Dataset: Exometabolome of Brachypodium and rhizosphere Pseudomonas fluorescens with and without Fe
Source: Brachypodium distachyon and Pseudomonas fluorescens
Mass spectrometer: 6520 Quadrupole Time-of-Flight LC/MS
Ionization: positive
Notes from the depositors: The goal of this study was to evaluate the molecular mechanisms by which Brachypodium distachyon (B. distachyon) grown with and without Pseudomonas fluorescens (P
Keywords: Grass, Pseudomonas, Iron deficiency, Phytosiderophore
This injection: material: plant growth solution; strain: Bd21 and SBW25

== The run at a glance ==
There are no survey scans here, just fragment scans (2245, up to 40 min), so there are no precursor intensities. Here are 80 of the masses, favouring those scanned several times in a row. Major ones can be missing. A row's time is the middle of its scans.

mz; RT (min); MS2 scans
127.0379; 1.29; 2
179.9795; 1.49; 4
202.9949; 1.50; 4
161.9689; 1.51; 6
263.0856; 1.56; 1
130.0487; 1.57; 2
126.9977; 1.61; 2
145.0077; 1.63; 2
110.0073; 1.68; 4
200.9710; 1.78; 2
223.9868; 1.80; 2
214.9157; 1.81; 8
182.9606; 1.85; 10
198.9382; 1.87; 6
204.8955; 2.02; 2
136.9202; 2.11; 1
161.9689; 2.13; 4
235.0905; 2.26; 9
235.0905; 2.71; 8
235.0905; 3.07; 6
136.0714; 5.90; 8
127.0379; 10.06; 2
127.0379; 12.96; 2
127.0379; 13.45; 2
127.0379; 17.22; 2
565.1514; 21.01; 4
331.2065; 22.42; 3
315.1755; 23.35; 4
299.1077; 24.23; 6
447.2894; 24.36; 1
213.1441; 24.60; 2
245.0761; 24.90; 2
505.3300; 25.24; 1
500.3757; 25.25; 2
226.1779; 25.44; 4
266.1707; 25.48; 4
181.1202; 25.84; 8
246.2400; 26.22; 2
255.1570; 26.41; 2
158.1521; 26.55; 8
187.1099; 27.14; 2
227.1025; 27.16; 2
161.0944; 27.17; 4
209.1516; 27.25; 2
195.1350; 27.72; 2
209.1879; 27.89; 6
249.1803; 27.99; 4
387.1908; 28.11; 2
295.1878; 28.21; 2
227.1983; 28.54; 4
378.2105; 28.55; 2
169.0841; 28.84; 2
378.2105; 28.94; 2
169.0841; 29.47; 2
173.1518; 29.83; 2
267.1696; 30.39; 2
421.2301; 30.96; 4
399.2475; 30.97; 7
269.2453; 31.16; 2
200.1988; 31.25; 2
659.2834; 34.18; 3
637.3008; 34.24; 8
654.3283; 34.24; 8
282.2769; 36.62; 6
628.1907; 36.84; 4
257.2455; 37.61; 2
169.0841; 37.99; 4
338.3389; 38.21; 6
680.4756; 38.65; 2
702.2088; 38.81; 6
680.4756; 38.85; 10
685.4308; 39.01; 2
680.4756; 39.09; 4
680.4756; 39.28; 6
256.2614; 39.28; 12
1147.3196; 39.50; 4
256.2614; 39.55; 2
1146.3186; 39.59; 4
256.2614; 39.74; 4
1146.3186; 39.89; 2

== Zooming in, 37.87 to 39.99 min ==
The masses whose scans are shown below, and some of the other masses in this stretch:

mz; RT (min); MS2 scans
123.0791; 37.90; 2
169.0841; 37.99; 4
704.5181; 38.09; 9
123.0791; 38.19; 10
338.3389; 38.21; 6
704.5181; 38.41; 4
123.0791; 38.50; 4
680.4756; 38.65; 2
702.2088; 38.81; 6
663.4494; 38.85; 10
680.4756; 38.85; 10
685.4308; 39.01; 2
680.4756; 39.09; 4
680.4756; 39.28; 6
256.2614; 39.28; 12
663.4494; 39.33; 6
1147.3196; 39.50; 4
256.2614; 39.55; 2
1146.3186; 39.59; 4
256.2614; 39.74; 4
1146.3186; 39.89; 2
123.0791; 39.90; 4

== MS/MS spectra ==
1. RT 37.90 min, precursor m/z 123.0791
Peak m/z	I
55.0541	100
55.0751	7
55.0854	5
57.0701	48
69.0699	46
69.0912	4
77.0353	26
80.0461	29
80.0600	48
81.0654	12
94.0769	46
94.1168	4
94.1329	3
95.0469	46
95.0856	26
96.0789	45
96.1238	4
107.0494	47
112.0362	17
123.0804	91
Ion formula probably C8H11O+.

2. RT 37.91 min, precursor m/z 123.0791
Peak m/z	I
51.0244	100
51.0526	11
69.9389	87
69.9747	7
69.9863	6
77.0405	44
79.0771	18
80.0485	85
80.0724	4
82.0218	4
Ion formula probably C8H11O+. Much of the strong signal is not assigned to this ion.

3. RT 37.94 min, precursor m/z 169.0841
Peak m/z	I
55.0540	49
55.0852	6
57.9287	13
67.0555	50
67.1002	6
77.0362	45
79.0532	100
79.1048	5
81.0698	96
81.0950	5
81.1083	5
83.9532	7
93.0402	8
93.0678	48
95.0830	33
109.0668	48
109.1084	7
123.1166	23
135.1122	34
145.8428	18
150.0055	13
Ion C9H13O3+, likely [M+H]+ of C9H12O3; structure open.

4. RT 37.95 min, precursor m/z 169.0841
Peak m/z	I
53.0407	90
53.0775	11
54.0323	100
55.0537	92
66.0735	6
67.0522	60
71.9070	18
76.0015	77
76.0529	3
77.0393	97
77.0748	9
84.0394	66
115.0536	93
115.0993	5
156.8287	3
Composition C9H13O3+; not identified further. This scan alone may not settle the call.

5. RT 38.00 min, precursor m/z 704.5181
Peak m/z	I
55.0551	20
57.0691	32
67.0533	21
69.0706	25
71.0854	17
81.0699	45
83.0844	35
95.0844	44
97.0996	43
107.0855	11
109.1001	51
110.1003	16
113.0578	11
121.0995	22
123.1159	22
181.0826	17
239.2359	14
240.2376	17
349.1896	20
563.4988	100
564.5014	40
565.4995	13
phosphatidylethanolamine; PE 33:1; C38H74NO8P; [M+H]+.
Fragment ions:
- 57.0691: C4H9+
- 67.0533: C5H7+
- 71.0854: C5H11+
- 81.0699: C6H9+
- 83.0844: C6H11+
- 95.0844: C7H11+
- 97.0996: C7H13+
- 107.0855: C8H11+
- 109.1001: C8H13+
- 113.0578: C6H9O2+
- 121.0995: C9H13+
- 123.1159: C9H15+
- 239.2359: C16H31O+
- 349.1896: C20H30O3P+
- 563.4988: C36H67O4+

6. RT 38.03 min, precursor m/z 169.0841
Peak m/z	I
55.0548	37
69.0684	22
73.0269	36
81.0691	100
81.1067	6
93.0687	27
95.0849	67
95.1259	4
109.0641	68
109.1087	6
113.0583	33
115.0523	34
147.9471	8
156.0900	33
Composition C9H13O3+; not identified further.
Fragment ions:
- 55.0548: C4H7+
- 69.0684: C5H9+
- 73.0269: C3H5O2+ (loss of C6H8O)
- 81.0691: C6H9+ (loss of C3H4O3)
- 93.0687: C7H9+ (loss of C2H4O3)
- 95.0849: C7H11+ (loss of C2H2O3)
- 109.0641: C7H9O+ (loss of C2H4O2)
- 113.0583: C6H9O2+ (loss of C3H4O)
- 115.0523: C9H7+ (loss of 3 H2O)

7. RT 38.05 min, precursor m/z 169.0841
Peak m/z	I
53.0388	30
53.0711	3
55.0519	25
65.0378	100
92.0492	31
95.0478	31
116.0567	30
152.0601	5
Ion C9H13O3+, likely [M+H]+ of C9H12O3; structure open.
Fragment ions:
- 53.0388: C4H5+
- 65.0378: C5H5+
- 95.0478: C6H7O+ (loss of C3H6O2)

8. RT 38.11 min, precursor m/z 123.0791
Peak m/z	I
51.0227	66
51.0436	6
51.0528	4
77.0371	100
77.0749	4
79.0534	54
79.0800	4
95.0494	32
Ion C8H11O+, likely [M+H]+ of C8H10O; structure open.
Fragment ions:
- 51.0227: C4H3+ (loss of C4H8O)
- 77.0371: C6H5+ (loss of C2H6O)
- 79.0534: C6H7+ (loss of C2H4O)

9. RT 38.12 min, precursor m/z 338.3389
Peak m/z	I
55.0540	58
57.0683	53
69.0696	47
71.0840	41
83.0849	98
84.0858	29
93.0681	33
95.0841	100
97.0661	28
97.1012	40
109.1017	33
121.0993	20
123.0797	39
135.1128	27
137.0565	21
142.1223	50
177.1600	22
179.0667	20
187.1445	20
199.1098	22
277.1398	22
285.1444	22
Composition C22H44NO+; not identified further.
Fragment ions:
- 55.0540: C4H7+
- 69.0696: C5H9+
- 71.0840: C5H11+
- 83.0849: C6H11+
- 93.0681: C7H9+
- 95.0841: C7H11+
- 97.1012: C7H13+
- 121.0993: C9H13+
- 123.0797: C8H11O+
- 142.1223: C8H16NO+

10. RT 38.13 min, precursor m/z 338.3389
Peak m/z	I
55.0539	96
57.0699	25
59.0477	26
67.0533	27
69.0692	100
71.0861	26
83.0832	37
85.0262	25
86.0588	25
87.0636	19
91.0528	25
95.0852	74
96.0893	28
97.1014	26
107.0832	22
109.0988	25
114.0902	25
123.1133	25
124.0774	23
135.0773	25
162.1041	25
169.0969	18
Ion C22H44NO+, likely [M+H]+ of C22H43NO; structure open.
Fragment ions:
- 55.0539: C4H7+
- 57.0699: C4H9+
- 59.0477: C3H7O+
- 67.0533: C5H7+
- 69.0692: C5H9+
- 86.0588: C4H8NO+
- 91.0528: C7H7+
- 95.0852: C7H11+
- 97.1014: C7H13+
- 114.0902: C6H12NO+

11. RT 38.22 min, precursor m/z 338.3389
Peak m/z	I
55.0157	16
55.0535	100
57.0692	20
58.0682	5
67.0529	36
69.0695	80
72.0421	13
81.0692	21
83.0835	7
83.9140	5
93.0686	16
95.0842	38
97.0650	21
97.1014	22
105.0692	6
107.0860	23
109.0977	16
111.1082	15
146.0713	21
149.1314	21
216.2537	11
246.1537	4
Composition C22H44NO+; not identified further.
Fragment ions:
- 55.0535: C4H7+
- 57.0692: C4H9+
- 67.0529: C5H7+
- 69.0695: C5H9+
- 81.0692: C6H9+
- 93.0686: C7H9+
- 95.0842: C7H11+
- 97.0650: C6H9O+
- 97.1014: C7H13+
- 105.0692: C8H9+
- 149.1314: C11H17+

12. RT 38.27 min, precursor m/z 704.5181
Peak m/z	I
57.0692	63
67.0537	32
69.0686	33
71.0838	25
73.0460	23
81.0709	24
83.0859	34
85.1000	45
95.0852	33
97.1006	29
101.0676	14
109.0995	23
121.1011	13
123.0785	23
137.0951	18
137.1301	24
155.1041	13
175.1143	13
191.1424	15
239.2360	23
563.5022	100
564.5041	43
phosphatidylethanolamine; PE 33:1; C38H74NO8P; [M+H]+.
Fragment ions:
- 57.0692: C4H9+
- 67.0537: C5H7+
- 69.0686: C5H9+
- 83.0859: C6H11+
- 85.1000: C6H13+
- 95.0852: C7H11+
- 97.1006: C7H13+
- 109.0995: C8H13+
- 121.1011: C9H13+
- 123.0785: C8H11O+
- 137.0951: C9H13O+
- 191.1424: C13H19O+
- 239.2360: C16H31O+
- 563.5022: C36H67O4+

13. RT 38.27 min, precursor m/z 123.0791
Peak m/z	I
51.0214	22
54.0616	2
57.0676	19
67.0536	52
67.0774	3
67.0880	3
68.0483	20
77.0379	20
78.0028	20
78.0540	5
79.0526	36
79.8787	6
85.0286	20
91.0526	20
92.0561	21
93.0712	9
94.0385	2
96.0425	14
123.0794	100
Composition C8H11O+; not identified further. Possibly formed in the source.
Fragment ions:
- 51.0214: C4H3+ (loss of C4H8O)
- 67.0536: C5H7+ (loss of C3H4O)
- 77.0379: C6H5+ (loss of C2H6O)
- 79.0526: C6H7+ (loss of C2H4O)
- 91.0526: C7H7+ (loss of CH4O)
- 123.0794: C8H11O+ precursor

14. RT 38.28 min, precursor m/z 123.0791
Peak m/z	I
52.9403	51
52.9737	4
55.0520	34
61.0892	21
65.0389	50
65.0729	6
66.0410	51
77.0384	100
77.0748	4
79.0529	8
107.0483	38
Composition C8H11O+; not identified further. Possibly formed in the source.
Fragment ions:
- 65.0389: C5H5+ (loss of C3H6O)
- 77.0384: C6H5+ (loss of C2H6O)
- 79.0529: C6H7+ (loss of C2H4O)
- 107.0483: C7H7O+ (loss of CH4)

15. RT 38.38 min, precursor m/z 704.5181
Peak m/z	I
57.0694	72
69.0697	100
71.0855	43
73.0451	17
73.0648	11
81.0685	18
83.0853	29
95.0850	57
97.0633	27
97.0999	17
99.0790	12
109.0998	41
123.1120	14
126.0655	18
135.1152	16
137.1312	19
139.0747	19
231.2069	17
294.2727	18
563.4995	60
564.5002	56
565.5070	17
PE 33:1, C38H74NO8P, [M+H]+; phosphatidylethanolamine by its class-specific fragments.
Fragment ions:
- 57.0694: C4H9+
- 69.0697: C5H9+
- 71.0855: C5H11+
- 73.0648: C4H9O+
- 81.0685: C6H9+
- 83.0853: C6H11+
- 95.0850: C7H11+
- 97.0633: C6H9O+
- 97.0999: C7H13+
- 99.0790: C6H11O+
- 109.0998: C8H13+
- 135.1152: C10H15+
- 137.1312: C10H17+
- 139.0747: C8H11O2+
- 563.4995: C36H67O4+

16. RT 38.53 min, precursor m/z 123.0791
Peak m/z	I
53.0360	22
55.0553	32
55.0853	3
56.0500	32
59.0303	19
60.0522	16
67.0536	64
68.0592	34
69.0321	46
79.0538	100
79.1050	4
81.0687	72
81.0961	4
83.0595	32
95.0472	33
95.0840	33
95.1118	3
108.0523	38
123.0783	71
Composition C8H11O+; not identified further.
Fragment ions:
- 67.0536: C5H7+ (loss of C3H4O)
- 69.0321: C4H5O+ (loss of C4H6)
- 79.0538: C6H7+ (loss of C2H4O)
- 81.0687: C6H9+ (loss of C2H2O)
- 95.0840: C7H11+ (loss of CO)
- 123.0783: C8H11O+ precursor

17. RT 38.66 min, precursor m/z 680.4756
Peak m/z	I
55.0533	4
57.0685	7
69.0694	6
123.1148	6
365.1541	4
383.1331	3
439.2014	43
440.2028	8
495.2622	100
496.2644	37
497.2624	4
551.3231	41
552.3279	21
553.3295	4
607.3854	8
Ion formula probably C42H67NO4P+.
Fragment ions:
- 55.0533: C4H7+
- 57.0685: C4H9+
- 69.0694: C5H9+
- 123.1148: C9H15+
- 439.2014: C26H32O4P+
- 495.2622: C30H40O4P+
- 551.3231: C34H48O4P+
- 552.3279: C34H49O4P+•
- 607.3854: C38H56O4P+ (loss of C4H11N)

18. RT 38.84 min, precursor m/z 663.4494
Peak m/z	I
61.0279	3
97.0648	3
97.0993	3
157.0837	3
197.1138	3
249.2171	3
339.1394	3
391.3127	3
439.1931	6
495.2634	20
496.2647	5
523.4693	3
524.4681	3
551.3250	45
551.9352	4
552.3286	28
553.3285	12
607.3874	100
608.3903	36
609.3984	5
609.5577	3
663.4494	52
[M+H]+ of C42H63O4P. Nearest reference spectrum Tris(2,4-di-tert-butylphenyl)phosphate, CC(C)(C)c1ccc(OP(=O)(Oc2ccc(C(C)(C)C)cc2C(C)(C)C)Oc2ccc(C(C)(C)C)cc2C(C)(C)C)c(C(C)(C)C)c1; the fit is partial, so an isomer is as likely. Belongs to Organic phosphoric acids and derivatives.
Fragment ions:
- 495.2634: C30H40O4P+
- 551.3250: C34H48O4P+
- 552.3286: C34H49O4P+•
- 607.3874: C38H56O4P+ (loss of C4H8)
- 609.3984: C38H58O4P+ (loss of C4H6)
- 663.4494: C42H64O4P+ precursor

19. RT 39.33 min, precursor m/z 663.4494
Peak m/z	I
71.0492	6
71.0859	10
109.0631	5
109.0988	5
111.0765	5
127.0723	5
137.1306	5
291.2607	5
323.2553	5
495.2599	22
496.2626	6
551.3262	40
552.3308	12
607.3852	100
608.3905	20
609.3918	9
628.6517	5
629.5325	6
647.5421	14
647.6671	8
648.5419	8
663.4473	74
Ion C42H64O4P+, likely [M+H]+ of C42H63O4P; structure open. Likely class: Organic phosphoric acids and derivatives.
Candidates for C42H63O4P [M+H]+, with the chance of each:
- Tris(2,4-di-tert-butylphenyl)phosphate, CC(C)(C)c1ccc(OP(=O)(Oc2ccc(C(C)(C)C)cc2C(C)(C)C)Oc2ccc(C(C)(C)C)cc2C(C)(C)C)c(C(C)(C)C)c1 0.40
- something else 0.60
Fragment ions:
- 71.0492: C4H7O+
- 71.0859: C5H11+
- 109.0631: C7H9O+
- 137.1306: C10H17+
- 495.2599: C30H40O4P+
- 551.3262: C34H48O4P+
- 607.3852: C38H56O4P+ (loss of C4H8)
- 663.4473: C42H64O4P+ precursor

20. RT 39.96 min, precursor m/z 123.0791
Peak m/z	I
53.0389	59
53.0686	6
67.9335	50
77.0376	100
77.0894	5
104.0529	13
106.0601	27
Ion C8H11O+, likely [M+H]+ of C8H10O; structure open.
Candidates for C8H10O [M+H]+, with the chance of each:
- 3,4-Xylenol, Cc1ccc(O)cc1C 0.39
- Ethyl phenyl ether, CCOc1ccccc1 0.12
- 2,5-dimethylphenol, Cc1ccc(C)c(O)c1 0.08
- something else 0.41
Fragment ions:
- 53.0389: C4H5+ (loss of C4H6O)
- 77.0376: C6H5+ (loss of C2H6O)

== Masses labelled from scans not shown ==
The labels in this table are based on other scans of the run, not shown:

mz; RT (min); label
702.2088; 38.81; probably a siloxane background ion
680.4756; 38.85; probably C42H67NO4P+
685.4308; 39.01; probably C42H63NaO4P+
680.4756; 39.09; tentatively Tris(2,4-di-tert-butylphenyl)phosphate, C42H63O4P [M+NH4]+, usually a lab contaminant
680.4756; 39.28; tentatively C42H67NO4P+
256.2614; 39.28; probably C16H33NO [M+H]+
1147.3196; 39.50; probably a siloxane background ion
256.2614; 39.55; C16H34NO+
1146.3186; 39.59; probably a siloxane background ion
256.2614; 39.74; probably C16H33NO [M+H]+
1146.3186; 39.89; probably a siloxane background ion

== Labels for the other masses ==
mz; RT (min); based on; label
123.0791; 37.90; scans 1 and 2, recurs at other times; tentatively C8H11O+ (perhaps background, or a peak's tail)
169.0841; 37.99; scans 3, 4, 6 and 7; probably C9H12O3 [M+H]+
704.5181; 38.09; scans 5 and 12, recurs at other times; PE 33:1, C38H74NO8P [M+H]+ (perhaps background, or a peak's tail)
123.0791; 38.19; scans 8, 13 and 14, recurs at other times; probably C8H10O [M+H]+ (perhaps background, or a peak's tail)
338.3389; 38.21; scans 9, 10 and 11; probably C22H43NO [M+H]+
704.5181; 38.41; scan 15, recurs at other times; PE 33:1, C38H74NO8P [M+H]+ (perhaps background, or a peak's tail)
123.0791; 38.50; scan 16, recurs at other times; C8H11O+ (perhaps background, or a peak's tail)
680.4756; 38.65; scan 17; tentatively C42H67NO4P+
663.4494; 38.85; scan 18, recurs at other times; tentatively Tris(2,4-di-tert-butylphenyl)phosphate or an isomer, C42H63O4P [M+H]+, usually a lab contaminant (perhaps background, or a peak's tail)
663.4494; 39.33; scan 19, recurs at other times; probably C42H63O4P [M+H]+ (perhaps background, or a peak's tail)
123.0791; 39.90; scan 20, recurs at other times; probably C8H10O [M+H]+ (perhaps background, or a peak's tail)